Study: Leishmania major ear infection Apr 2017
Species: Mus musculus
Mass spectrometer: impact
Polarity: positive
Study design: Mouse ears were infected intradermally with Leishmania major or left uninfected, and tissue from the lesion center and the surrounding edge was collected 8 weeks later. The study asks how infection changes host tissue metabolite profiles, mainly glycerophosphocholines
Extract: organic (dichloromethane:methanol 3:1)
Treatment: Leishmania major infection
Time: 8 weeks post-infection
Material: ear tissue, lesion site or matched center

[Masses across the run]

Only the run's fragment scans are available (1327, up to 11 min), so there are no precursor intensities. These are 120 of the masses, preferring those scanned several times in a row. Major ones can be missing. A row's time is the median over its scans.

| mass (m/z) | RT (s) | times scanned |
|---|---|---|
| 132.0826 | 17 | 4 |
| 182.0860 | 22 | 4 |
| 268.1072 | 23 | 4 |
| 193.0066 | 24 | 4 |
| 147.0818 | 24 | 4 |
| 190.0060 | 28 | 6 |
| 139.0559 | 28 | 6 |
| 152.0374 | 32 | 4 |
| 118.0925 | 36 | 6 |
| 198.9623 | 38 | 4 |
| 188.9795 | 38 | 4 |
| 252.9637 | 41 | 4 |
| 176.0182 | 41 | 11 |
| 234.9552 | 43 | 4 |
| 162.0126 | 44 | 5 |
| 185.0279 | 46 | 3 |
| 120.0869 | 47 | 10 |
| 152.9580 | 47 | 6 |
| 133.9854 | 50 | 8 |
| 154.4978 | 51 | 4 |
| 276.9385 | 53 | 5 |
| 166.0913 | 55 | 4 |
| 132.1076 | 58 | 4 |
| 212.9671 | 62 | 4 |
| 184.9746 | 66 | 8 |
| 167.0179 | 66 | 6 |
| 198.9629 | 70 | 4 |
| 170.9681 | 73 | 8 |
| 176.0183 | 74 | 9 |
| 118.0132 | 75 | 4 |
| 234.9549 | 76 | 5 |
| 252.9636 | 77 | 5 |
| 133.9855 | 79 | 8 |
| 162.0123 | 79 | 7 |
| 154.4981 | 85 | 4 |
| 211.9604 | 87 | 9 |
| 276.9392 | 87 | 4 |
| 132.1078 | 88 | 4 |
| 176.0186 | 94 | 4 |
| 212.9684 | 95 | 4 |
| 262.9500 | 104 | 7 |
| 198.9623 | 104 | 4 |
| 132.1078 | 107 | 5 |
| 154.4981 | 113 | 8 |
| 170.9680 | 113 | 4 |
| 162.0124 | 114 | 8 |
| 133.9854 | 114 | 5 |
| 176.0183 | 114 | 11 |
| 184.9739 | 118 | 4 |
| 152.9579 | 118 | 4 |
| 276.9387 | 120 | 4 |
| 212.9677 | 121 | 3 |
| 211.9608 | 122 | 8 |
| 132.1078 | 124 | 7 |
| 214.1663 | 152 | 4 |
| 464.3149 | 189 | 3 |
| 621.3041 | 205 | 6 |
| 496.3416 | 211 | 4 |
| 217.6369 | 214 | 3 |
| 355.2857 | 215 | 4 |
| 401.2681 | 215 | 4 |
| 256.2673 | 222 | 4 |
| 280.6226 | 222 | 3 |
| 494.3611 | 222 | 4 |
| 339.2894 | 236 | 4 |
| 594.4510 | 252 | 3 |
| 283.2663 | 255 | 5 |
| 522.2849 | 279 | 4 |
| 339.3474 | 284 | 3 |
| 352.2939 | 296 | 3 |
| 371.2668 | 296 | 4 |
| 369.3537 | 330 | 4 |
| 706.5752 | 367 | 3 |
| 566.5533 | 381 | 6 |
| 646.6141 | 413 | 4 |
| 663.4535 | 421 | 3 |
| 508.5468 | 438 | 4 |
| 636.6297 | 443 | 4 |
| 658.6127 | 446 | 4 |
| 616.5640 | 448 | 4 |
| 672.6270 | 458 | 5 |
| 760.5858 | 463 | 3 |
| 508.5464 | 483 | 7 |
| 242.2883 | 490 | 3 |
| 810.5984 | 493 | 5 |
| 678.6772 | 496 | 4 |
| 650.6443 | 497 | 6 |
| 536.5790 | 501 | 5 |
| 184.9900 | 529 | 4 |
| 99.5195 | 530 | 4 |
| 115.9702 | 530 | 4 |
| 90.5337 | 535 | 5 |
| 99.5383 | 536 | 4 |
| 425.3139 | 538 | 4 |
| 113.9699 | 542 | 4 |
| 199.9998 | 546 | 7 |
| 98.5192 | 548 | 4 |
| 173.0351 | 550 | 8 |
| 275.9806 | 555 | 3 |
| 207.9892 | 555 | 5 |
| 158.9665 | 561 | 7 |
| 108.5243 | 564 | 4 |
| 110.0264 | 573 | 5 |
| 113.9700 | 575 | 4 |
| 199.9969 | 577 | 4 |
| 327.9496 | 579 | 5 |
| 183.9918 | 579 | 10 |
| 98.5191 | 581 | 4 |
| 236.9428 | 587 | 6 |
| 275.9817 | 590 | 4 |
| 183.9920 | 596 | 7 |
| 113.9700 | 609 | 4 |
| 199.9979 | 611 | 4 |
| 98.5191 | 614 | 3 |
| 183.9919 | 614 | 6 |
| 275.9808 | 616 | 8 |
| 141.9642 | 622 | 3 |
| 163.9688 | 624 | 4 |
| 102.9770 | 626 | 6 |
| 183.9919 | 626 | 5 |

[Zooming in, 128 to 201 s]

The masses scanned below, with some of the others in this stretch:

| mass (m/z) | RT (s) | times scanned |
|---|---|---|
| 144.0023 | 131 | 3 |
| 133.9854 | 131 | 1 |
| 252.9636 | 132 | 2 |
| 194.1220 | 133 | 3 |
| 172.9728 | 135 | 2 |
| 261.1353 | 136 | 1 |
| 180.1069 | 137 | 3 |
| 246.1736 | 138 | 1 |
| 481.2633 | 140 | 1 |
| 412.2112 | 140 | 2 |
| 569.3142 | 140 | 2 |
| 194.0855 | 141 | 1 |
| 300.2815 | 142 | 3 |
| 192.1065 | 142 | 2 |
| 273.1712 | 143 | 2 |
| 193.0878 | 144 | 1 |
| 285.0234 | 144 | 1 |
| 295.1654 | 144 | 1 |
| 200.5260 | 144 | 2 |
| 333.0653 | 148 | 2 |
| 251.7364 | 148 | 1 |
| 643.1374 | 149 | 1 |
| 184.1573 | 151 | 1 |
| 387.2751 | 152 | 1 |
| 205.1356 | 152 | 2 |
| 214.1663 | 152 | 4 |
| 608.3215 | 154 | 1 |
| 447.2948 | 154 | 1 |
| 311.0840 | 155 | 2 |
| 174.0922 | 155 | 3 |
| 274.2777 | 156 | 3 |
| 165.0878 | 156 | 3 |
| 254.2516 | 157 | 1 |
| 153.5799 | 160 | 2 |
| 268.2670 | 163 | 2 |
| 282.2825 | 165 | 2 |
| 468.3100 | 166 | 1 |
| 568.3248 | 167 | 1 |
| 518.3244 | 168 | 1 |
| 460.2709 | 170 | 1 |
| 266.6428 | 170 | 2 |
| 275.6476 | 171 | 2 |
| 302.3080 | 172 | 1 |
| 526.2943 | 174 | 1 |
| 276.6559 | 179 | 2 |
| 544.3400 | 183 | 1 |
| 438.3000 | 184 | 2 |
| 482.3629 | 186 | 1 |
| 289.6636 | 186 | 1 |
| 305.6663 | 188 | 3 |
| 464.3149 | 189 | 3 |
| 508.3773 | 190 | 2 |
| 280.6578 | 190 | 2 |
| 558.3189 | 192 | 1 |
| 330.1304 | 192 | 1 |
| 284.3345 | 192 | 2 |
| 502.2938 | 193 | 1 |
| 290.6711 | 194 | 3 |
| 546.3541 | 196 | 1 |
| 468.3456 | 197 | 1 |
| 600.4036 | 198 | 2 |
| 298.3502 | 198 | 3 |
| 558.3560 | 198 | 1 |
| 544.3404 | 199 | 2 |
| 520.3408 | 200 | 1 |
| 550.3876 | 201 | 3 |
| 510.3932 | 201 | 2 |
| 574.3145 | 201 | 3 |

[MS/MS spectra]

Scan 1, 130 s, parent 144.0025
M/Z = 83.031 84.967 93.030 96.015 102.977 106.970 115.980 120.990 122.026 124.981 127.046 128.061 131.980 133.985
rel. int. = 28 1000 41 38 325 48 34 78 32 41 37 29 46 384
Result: Likely inorganic or metal-containing ion.

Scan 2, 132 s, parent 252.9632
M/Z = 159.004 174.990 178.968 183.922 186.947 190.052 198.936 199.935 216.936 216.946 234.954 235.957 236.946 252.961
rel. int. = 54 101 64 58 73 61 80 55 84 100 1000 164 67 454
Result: Likely inorganic or metal-containing ion. A better scan would help confirm this.

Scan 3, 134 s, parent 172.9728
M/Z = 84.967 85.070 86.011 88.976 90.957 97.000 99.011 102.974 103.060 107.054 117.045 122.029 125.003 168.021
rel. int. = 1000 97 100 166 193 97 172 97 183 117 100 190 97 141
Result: Likely inorganic or metal-containing ion. A better scan would help confirm this.

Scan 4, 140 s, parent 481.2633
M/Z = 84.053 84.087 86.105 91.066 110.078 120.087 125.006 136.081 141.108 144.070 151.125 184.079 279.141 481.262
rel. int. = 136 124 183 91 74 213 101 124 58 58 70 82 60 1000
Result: Unassigned.

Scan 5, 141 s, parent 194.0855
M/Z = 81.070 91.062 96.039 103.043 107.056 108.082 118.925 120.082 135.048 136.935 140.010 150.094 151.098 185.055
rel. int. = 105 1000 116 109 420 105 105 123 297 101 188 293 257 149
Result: Unknown.

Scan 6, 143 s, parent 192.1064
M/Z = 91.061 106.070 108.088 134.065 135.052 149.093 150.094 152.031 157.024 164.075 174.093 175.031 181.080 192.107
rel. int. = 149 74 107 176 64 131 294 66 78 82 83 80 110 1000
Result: Mass differences fit C2H4 to 164.075.

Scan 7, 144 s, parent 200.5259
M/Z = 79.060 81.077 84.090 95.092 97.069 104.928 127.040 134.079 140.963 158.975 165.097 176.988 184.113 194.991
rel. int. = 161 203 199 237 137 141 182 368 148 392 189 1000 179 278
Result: Unknown.

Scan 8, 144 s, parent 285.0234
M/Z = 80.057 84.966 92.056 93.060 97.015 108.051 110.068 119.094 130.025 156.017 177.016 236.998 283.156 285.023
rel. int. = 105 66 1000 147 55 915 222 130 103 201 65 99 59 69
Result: Ion formula probably C10H10ClN4O2S+. A better scan would help confirm this. Some main peaks are unassigned, so the spectrum may be mixed.

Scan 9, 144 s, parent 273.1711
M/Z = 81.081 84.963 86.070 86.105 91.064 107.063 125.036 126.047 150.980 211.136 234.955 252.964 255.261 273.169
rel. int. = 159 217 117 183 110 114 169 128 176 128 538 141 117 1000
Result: No annotation.

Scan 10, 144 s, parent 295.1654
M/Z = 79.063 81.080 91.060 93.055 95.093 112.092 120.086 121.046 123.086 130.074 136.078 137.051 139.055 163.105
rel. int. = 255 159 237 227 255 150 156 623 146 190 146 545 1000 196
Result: Ion formula probably C15H23N2O4+. This spectrum alone may not be enough to confirm it. Some main peaks are unassigned, so the spectrum may be mixed.

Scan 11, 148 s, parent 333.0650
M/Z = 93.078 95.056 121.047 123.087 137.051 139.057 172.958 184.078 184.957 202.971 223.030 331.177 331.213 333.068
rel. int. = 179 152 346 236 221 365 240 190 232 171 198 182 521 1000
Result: Ion formula probably C12H14N4NaO4S+. Another ion of the same compound would help confirm this.

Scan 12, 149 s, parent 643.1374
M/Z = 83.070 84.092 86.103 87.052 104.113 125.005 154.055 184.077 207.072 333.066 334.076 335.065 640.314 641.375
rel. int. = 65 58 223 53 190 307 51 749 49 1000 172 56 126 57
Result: Tentatively Sulfadimethoxine, COc1cc(NS(=O)(=O)c2ccc(N)cc2)nc(OC)n1 (C12H14N4O4S, [2M+Na]+). Likely class: Benzene and substituted derivatives. Another ion of the same compound would help confirm this.
Peak assignments:
154.055: C4H12NO3S+

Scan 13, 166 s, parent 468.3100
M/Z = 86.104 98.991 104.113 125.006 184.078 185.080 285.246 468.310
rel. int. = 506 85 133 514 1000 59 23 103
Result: Composition C22H47NO7P+; not identified further. Some main peaks are unassigned, so the spectrum may be mixed.

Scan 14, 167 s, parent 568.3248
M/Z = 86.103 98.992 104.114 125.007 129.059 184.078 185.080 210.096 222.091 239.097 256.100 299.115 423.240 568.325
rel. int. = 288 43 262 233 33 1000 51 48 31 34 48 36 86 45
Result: Tentatively the lipid PC 18:1;O2 (C26H50NO10P, [M+H]+).
Peak assignments:
568.325: C26H51NO10P+ precursor
423.240: C23H35O7+
256.100: C15H14NO3+
184.078: C12H10NO+

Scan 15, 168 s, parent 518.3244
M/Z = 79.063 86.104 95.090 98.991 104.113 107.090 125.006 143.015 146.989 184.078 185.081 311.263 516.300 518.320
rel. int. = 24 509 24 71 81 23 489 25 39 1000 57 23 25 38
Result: Tentatively the lipid LPC 18:3 (C26H48NO7P, [M+H]+).
Peak assignments:
518.320: C26H49NO7P+ precursor
184.078: C12H10NO+

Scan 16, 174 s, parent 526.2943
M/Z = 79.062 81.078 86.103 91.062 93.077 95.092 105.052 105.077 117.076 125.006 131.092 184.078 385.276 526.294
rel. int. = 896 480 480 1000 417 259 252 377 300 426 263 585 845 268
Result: Precursor ion composition C27H45NO7P+; no structure assigned.
Peak assignments:
526.294: C27H45NO7P+ precursor
385.276: C25H37O3+ loss of C2H8NO4P
184.078: C12H10NO+

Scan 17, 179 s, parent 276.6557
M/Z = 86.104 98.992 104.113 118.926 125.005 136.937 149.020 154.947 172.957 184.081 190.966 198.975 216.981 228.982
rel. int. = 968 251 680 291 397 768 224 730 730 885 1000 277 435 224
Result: Likely inorganic or metal-containing ion.

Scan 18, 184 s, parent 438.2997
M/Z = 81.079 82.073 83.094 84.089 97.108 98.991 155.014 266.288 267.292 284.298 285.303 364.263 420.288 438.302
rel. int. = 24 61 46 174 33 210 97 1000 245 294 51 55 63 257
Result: Tentative: LPE O-16:1 (C21H44NO6P, [M+H]+). Compound class: ether lysophosphatidylethanolamine.
Peak assignments:
438.302: C21H45NO6P+ precursor
420.288: C21H43NO5P+ loss of H2O
364.263: C18H39NO4P+ loss of C3H6O2
284.298: C18H38NO+ loss of C3H7O5P
266.288: C18H36N+ loss of C3H9O6P

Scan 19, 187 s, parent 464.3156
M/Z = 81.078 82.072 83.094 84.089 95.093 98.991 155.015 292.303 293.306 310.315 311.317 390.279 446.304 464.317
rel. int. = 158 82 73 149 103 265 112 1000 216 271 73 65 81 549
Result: Likely the lipid LPE O-18:2 (C23H46NO6P, [M+H]+).
Peak assignments:
464.317: C23H47NO6P+ precursor
446.304: C23H45NO5P+ loss of H2O
390.279: C20H41NO4P+ loss of C3H6O2
310.315: C20H40NO+ loss of C3H7O5P
292.303: C20H38N+ loss of C3H9O6P

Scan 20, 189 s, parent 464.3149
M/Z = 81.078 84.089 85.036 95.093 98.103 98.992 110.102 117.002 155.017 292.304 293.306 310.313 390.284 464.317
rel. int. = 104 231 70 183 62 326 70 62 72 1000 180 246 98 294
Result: Likely the lipid LPE O-18:2 (C23H46NO6P, [M+H]+).
Peak assignments:
464.317: C23H47NO6P+ precursor
310.313: C20H40NO+ loss of C3H7O5P
292.304: C20H38N+ loss of C3H9O6P

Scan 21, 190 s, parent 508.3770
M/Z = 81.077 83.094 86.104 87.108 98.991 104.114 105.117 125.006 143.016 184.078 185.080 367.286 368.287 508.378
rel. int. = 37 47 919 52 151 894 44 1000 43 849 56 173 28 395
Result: C26H55NO6P+; most likely C26H54NO6P as [M+H]+. No structure assigned. Some main peaks are unassigned, so the spectrum may be mixed.

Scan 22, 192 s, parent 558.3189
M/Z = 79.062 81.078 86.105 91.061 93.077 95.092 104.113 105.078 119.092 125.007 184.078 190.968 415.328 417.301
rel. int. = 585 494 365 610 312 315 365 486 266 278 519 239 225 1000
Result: Ion formula probably C28H49NO8P+. This spectrum alone may not be enough to confirm it.

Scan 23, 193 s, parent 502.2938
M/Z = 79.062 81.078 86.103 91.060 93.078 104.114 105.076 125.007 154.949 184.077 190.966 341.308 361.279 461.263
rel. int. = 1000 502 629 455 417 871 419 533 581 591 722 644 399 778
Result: Formula only (level 4): ion C25H45NO7P+; adduct uncertain.
Peak assignments:
341.308: C21H41O3+ loss of C4H4NO4P
184.077: C12H10NO+

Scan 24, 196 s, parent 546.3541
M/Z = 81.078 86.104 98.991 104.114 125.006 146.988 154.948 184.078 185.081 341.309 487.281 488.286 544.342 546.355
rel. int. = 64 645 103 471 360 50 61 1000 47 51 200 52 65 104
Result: Tentatively the lipid LPC 20:3 (C28H52NO7P, [M+H]+). Some main peaks are unassigned, so the spectrum may be mixed.

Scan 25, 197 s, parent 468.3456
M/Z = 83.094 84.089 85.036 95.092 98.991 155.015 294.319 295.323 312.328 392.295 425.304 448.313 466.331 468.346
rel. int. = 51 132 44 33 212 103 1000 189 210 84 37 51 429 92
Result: Likely the lipid LPE O-18:0 (C23H50NO6P, [M+H]+).
Peak assignments:
468.346: C23H51NO6P+ precursor
392.295: C20H43NO4P+ loss of C3H8O2
312.328: C20H42NO+ loss of C3H9O5P
294.319: C20H40N+

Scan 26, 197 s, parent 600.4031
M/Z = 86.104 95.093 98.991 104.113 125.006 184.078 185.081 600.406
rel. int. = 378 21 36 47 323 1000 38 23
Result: Ion formula probably C32H59NO7P+. A better scan would help confirm this. Some main peaks are unassigned, so the spectrum may be mixed.

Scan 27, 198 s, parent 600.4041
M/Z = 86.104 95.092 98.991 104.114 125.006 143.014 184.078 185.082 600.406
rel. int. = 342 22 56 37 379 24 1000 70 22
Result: Ion formula probably C32H59NO7P+. Likely class: Glycerophospholipids.
Peak assignments:
600.406: C32H59NO7P+ precursor
184.078: C12H10NO+

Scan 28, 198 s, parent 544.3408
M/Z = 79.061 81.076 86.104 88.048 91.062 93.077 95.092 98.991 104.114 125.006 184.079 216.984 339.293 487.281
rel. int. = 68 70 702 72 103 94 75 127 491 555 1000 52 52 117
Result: Composition C28H51NO7P+; not identified further. Some main peaks are unassigned, so the spectrum may be mixed.

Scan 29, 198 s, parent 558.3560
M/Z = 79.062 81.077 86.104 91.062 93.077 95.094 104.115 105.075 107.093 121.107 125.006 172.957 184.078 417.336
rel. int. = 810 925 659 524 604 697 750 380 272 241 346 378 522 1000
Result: Composition C29H53NO7P+; not identified further.

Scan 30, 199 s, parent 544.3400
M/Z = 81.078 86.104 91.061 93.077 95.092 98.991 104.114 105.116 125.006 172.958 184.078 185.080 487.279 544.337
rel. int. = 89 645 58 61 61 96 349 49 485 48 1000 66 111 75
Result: C28H51NO7P+; most likely C28H50NO7P as [M+H]+. No structure assigned. Some main peaks are unassigned, so the spectrum may be mixed.

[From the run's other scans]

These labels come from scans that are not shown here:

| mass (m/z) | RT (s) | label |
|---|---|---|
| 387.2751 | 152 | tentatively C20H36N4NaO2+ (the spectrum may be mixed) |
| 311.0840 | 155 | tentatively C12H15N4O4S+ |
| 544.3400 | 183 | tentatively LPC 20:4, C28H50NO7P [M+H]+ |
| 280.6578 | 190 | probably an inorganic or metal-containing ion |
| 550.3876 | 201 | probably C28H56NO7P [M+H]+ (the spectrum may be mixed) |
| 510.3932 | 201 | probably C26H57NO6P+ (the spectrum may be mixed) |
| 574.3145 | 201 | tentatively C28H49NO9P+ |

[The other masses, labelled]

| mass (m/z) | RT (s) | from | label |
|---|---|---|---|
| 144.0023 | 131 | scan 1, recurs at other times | probably an inorganic or metal-containing ion (perhaps background, or a peak's tail) |
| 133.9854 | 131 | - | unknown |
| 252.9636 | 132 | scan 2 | probably an inorganic or metal-containing ion |
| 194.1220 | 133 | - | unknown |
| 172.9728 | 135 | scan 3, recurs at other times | probably an inorganic or metal-containing ion (perhaps background, or a peak's tail) |
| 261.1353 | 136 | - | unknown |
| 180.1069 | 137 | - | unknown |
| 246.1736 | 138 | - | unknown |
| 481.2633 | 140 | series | likely an ethoxylated polymer, in a series 44.026 Da apart in neutral mass |
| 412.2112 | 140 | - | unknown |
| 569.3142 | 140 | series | likely an ethoxylated polymer, in a series 44.026 Da apart in neutral mass |
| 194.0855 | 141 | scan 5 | unknown |
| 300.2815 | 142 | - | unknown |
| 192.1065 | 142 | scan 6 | unknown |
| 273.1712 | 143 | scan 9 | unknown |
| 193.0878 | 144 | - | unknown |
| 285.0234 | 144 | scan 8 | tentatively C10H10ClN4O2S+ (the spectrum may be mixed) |
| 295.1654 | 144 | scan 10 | tentatively C15H23N2O4+ (the spectrum may be mixed) |
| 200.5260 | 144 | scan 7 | unknown |
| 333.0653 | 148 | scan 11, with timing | probably [M+Na]+ of the molecule that gives 643.1374 (tentatively Sulfadimethoxine), often an added standard |
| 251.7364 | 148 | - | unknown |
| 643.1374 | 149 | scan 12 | tentatively Sulfadimethoxine, C12H14N4O4S [2M+Na]+, often an added standard |
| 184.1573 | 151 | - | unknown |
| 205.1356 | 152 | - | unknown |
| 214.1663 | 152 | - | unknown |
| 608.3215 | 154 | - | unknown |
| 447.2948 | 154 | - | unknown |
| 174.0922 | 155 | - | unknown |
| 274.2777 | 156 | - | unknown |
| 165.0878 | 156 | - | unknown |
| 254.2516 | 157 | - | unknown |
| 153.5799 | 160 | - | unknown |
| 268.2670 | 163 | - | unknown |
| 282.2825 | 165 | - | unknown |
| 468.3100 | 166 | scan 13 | probably C22H47NO7P+ (the spectrum may be mixed) |
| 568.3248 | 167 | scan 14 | tentatively PC 18:1;O2, C26H50NO10P [M+H]+ |
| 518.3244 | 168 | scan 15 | tentatively LPC 18:3, C26H48NO7P [M+H]+ |
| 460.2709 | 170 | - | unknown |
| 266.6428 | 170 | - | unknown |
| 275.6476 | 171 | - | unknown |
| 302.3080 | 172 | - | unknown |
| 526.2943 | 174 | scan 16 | C27H45NO7P+ |
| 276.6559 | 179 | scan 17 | probably an inorganic or metal-containing ion |
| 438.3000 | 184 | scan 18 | tentatively LPE O-16:1 or an isomer, C21H44NO6P [M+H]+ |
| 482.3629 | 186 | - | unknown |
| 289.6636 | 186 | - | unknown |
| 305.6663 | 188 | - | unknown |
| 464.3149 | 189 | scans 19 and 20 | likely LPE O-18:2, C23H46NO6P [M+H]+ |
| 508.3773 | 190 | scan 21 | probably C26H54NO6P [M+H]+ (the spectrum may be mixed) |
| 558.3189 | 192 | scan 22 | tentatively C28H49NO8P+ |
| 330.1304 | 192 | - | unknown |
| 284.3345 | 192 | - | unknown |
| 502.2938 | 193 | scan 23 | C25H45NO7P+ |
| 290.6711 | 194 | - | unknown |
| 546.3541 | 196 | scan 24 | tentatively LPC 20:3, C28H52NO7P [M+H]+ (the spectrum may be mixed) |
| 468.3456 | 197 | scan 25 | likely LPE O-18:0, C23H50NO6P [M+H]+ |
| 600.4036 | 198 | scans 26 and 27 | tentatively C32H59NO7P+ (the spectrum may be mixed) |
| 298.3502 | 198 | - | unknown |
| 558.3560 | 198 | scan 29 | probably C29H53NO7P+ |
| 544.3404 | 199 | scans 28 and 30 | probably C28H50NO7P [M+H]+ (the spectrum may be mixed) |
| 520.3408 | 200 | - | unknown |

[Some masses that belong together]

- At 149 s, 2 masses probably come from one molecule, tentatively Sulfadimethoxine (C12H14N4O4S), often an added standard: 643.1374 [2M+Na]+ and 333.0653 [M+Na]+.